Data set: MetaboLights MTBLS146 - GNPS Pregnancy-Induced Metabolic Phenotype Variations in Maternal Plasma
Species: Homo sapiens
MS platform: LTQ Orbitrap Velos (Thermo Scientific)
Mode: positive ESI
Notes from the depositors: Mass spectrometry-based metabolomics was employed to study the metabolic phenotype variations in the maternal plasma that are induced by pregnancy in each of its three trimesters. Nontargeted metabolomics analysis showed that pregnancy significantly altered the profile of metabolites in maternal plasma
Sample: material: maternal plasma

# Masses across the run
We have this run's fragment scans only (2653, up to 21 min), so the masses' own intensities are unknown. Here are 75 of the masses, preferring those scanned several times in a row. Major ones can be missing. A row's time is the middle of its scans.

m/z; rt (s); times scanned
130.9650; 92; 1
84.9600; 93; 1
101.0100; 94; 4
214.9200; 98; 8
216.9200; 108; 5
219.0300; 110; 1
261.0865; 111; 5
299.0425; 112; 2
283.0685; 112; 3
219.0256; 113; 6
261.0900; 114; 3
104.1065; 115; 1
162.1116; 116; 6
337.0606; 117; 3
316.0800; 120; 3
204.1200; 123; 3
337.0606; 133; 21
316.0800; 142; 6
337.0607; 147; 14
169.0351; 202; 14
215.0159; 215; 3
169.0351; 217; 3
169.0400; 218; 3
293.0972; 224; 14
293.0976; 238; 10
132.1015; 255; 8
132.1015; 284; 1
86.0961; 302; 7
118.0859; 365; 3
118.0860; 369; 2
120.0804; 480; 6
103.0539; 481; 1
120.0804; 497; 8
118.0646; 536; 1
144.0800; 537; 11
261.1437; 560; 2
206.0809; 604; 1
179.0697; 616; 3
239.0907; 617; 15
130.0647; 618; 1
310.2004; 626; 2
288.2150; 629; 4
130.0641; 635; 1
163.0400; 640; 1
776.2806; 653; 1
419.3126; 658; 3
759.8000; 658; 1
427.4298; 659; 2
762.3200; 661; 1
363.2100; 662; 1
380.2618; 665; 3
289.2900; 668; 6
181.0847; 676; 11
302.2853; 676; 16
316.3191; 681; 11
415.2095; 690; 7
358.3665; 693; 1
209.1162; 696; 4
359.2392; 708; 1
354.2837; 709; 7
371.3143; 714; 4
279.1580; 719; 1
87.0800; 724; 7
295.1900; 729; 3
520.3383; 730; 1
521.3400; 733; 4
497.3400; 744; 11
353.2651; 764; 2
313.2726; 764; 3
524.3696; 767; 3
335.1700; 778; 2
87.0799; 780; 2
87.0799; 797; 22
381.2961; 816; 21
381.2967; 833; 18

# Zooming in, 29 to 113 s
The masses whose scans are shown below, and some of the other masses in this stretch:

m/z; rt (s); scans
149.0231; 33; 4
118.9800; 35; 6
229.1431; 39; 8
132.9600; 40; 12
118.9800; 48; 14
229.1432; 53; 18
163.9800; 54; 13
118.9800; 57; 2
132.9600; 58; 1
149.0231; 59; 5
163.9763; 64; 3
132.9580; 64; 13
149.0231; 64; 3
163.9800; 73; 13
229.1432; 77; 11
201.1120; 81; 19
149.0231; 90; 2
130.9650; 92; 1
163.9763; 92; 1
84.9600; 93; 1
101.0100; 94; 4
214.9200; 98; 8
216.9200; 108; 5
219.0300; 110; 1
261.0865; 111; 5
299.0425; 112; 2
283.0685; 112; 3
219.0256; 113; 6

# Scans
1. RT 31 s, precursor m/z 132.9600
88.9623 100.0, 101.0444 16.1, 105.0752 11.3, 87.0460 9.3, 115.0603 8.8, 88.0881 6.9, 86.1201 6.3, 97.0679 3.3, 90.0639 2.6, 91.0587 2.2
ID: Reads as inorganic or metal-containing ion. A better scan would help confirm this. Estimated probability 0.78.

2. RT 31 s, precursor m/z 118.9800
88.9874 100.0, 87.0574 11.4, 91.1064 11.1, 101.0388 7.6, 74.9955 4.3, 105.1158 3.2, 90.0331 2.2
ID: Reads as inorganic or metal-containing ion. A better scan would help confirm this. Estimated probability 0.78.

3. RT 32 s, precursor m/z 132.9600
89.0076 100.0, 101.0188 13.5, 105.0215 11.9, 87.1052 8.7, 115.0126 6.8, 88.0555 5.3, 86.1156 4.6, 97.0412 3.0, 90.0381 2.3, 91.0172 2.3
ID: Reads as inorganic or metal-containing ion. A better scan would help confirm this. Estimated probability 0.78.

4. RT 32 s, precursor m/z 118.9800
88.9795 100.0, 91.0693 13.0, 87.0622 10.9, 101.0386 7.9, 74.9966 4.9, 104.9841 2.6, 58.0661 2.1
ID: Reads as inorganic or metal-containing ion. A better scan would help confirm this. Estimated probability 0.78.

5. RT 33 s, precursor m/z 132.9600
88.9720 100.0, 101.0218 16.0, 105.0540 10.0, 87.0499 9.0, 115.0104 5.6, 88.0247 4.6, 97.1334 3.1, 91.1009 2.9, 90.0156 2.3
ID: Reads as inorganic or metal-containing ion. Estimated probability 0.80.

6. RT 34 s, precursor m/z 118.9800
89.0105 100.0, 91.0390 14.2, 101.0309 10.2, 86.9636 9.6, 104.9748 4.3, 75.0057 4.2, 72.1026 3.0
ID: Reads as inorganic or metal-containing ion. A better scan would help confirm this. Estimated probability 0.78.

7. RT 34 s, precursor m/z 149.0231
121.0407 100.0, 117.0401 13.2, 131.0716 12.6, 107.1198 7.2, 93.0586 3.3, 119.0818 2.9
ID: Ion formula probably C8H5O3+. A better scan would help confirm this. Some main peaks are unassigned, so the spectrum may be mixed.

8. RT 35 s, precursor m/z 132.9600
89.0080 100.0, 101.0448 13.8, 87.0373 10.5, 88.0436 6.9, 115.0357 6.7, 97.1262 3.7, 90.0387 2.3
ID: Reads as inorganic or metal-containing ion. A better scan would help confirm this. Estimated probability 0.78.

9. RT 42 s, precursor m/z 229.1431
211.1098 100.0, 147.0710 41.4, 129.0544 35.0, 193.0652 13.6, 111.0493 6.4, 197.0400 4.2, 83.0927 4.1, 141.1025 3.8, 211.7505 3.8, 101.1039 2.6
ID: Ion formula probably C12H21O4+. A better scan would help confirm this. Some main peaks are unassigned, so the spectrum may be mixed.

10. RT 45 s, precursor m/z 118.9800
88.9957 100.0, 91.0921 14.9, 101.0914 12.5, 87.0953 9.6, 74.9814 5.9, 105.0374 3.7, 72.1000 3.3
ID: Reads as inorganic or metal-containing ion. A better scan would help confirm this. Estimated probability 0.78.

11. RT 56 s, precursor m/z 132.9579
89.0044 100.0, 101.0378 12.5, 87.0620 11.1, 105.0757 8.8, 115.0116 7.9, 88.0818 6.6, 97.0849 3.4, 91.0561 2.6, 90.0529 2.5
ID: Reads as inorganic or metal-containing ion. A better scan would help confirm this. Estimated probability 0.67.

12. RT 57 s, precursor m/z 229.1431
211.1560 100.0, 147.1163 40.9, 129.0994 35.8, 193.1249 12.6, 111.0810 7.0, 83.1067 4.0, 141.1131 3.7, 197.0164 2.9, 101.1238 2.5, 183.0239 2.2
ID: Ion formula probably C12H21O4+. Some main peaks are unassigned, so the spectrum may be mixed.

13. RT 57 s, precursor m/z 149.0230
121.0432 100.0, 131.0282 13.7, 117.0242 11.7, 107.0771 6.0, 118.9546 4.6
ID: Ion formula probably C8H5O3+. A better scan would help confirm this. Some main peaks are unassigned, so the spectrum may be mixed.

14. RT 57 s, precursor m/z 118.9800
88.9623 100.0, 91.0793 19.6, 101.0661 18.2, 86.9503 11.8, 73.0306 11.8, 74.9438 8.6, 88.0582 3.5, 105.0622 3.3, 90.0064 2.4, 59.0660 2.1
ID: Reads as inorganic or metal-containing ion. A better scan would help confirm this. Estimated probability 0.78.

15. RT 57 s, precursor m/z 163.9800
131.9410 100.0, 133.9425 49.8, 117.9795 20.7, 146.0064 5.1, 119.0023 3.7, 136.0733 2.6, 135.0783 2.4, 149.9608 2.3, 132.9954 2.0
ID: Reads as inorganic or metal-containing ion. A better scan would help confirm this. Estimated probability 0.78.

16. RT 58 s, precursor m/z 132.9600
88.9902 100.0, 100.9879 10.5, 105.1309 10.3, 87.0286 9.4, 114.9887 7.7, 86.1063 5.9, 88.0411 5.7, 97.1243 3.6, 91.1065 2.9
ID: Reads as inorganic or metal-containing ion. A better scan would help confirm this. Estimated probability 0.78.

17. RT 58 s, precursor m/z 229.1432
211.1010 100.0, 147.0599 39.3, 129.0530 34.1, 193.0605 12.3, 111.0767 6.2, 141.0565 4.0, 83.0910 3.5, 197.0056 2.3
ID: Composition C12H21O4+; not identified further. A better scan would help confirm this. Some main peaks are unassigned, so the spectrum may be mixed.

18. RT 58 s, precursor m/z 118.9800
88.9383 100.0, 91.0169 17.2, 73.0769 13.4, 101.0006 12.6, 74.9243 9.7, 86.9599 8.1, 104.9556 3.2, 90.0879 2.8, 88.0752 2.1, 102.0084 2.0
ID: Reads as inorganic or metal-containing ion. A better scan would help confirm this. Estimated probability 0.78.

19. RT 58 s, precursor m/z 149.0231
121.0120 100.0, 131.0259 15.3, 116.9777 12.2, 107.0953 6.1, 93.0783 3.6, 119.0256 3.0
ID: Ion formula probably C8H5O3+. A better scan would help confirm this. Some main peaks are unassigned, so the spectrum may be mixed.

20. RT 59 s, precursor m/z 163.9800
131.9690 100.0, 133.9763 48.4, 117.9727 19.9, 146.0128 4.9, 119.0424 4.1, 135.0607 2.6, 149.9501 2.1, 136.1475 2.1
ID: Reads as inorganic or metal-containing ion. Estimated probability 0.80.

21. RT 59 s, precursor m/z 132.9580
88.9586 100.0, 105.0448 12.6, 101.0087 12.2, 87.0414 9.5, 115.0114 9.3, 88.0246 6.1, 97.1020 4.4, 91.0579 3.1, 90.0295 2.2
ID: Reads as inorganic or metal-containing ion. A better scan would help confirm this. Estimated probability 0.78.

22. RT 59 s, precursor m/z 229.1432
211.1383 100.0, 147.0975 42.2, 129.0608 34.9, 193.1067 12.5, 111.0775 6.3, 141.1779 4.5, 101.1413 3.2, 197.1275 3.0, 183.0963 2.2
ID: Ion formula probably C12H21O4+. A better scan would help confirm this. Some main peaks are unassigned, so the spectrum may be mixed.

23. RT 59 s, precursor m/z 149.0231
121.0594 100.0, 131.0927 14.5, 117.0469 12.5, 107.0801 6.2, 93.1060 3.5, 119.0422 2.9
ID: Ion formula probably C8H5O3+. A better scan would help confirm this. Some main peaks are unassigned, so the spectrum may be mixed.

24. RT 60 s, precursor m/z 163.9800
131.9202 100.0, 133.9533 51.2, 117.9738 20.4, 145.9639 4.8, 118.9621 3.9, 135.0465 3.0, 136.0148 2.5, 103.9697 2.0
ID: Reads as inorganic or metal-containing ion. Estimated probability 0.80.

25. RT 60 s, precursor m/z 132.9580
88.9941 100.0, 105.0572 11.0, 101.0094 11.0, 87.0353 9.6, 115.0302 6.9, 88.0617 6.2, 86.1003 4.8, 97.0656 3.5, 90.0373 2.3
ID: Reads as inorganic or metal-containing ion. A better scan would help confirm this. Estimated probability 0.75.

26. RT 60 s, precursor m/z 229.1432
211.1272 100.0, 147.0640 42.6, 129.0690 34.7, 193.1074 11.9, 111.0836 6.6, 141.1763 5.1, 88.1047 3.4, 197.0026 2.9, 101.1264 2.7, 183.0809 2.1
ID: Ion formula probably C12H21O4+. A better scan would help confirm this. Some main peaks are unassigned, so the spectrum may be mixed.

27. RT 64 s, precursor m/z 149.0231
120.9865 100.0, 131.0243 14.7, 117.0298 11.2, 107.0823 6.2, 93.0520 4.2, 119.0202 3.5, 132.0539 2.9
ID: Ion formula probably C8H5O3+. A better scan would help confirm this. Some main peaks are unassigned, so the spectrum may be mixed.

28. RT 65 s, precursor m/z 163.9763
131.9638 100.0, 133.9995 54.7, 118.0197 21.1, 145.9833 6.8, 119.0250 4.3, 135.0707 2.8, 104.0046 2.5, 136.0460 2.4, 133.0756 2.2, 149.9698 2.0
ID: Reads as inorganic or metal-containing ion. A better scan would help confirm this. Estimated probability 0.77.

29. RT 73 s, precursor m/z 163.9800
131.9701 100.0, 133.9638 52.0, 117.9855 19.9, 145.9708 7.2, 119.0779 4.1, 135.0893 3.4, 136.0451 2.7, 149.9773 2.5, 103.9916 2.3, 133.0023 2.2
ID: Reads as inorganic or metal-containing ion. A better scan would help confirm this. Estimated probability 0.78.

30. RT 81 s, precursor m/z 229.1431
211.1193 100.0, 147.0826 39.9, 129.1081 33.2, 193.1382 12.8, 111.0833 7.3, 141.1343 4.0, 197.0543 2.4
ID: Ion formula probably C12H21O4+. A better scan would help confirm this. Some main peaks are unassigned, so the spectrum may be mixed.

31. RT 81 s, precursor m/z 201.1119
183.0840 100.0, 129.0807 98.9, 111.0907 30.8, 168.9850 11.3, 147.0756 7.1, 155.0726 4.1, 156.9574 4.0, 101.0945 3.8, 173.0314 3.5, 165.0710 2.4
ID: Ion formula probably C10H17O4+. A better scan would help confirm this. Some main peaks are unassigned, so the spectrum may be mixed.

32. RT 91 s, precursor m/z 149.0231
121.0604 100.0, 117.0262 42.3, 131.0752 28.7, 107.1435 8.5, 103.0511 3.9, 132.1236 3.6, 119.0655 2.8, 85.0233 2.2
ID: Ion formula probably C8H5O3+. A better scan would help confirm this. Some main peaks are unassigned, so the spectrum may be mixed.

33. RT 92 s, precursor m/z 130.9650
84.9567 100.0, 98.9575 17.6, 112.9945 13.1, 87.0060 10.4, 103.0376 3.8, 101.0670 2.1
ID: Reads as inorganic or metal-containing ion. A better scan would help confirm this. Estimated probability 0.64.

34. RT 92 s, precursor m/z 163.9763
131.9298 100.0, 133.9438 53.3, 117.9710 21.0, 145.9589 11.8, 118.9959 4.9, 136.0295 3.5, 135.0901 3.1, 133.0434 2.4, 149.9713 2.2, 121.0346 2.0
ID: Reads as inorganic or metal-containing ion. Estimated probability 0.65.

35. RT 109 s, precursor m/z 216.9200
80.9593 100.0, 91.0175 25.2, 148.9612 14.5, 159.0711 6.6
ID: Reads as inorganic or metal-containing ion. A better scan would help confirm this. Estimated probability 0.78.

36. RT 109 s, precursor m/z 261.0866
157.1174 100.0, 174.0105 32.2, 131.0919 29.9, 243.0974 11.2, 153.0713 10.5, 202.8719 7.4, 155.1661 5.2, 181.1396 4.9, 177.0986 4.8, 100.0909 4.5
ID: Composition C8H18N2NaO4S+; not identified further. A better scan would help confirm this.

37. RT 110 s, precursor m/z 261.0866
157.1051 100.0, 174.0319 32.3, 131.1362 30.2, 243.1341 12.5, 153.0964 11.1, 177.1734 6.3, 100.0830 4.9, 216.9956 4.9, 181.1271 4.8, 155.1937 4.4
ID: Composition C8H18N2NaO4S+; not identified further. A better scan would help confirm this. Some main peaks are unassigned, so the spectrum may be mixed.

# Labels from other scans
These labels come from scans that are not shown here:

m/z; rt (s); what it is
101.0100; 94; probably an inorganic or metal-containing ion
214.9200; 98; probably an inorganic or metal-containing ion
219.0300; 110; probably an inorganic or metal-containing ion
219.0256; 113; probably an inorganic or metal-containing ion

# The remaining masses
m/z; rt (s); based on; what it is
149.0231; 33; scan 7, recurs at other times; tentatively C8H5O3+ (the spectrum may be mixed) (perhaps background, or a peak's tail)
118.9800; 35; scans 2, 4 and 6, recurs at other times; probably an inorganic or metal-containing ion (perhaps background, or a peak's tail)
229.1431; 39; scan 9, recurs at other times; tentatively C12H21O4+ (the spectrum may be mixed) (perhaps background, or a peak's tail)
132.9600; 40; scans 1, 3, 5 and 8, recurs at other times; probably an inorganic or metal-containing ion (perhaps background, or a peak's tail)
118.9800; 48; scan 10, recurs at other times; probably an inorganic or metal-containing ion (perhaps background, or a peak's tail)
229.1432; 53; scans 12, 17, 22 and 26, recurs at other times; tentatively C12H21O4+ (the spectrum may be mixed) (perhaps background, or a peak's tail)
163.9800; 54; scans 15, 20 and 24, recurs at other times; probably an inorganic or metal-containing ion (perhaps background, or a peak's tail)
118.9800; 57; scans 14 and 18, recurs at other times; probably an inorganic or metal-containing ion (perhaps background, or a peak's tail)
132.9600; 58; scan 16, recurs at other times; probably an inorganic or metal-containing ion (perhaps background, or a peak's tail)
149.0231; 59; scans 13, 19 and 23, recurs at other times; tentatively C8H5O3+ (the spectrum may be mixed) (perhaps background, or a peak's tail)
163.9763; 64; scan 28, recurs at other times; probably an inorganic or metal-containing ion (perhaps background, or a peak's tail)
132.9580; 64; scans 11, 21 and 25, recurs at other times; probably an inorganic or metal-containing ion (perhaps background, or a peak's tail)
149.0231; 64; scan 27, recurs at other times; tentatively C8H5O3+ (the spectrum may be mixed) (perhaps background, or a peak's tail)
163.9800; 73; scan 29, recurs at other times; probably an inorganic or metal-containing ion (perhaps background, or a peak's tail)
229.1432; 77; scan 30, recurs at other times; tentatively C12H21O4+ (the spectrum may be mixed) (perhaps background, or a peak's tail)
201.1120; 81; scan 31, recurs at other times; tentatively C10H17O4+ (the spectrum may be mixed) (perhaps background, or a peak's tail)
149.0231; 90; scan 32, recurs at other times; tentatively C8H5O3+ (the spectrum may be mixed) (perhaps background, or a peak's tail)
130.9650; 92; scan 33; probably an inorganic or metal-containing ion
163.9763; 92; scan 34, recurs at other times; probably an inorganic or metal-containing ion (perhaps background, or a peak's tail)
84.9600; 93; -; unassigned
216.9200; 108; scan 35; probably an inorganic or metal-containing ion
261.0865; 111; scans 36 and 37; probably C8H18N2NaO4S+
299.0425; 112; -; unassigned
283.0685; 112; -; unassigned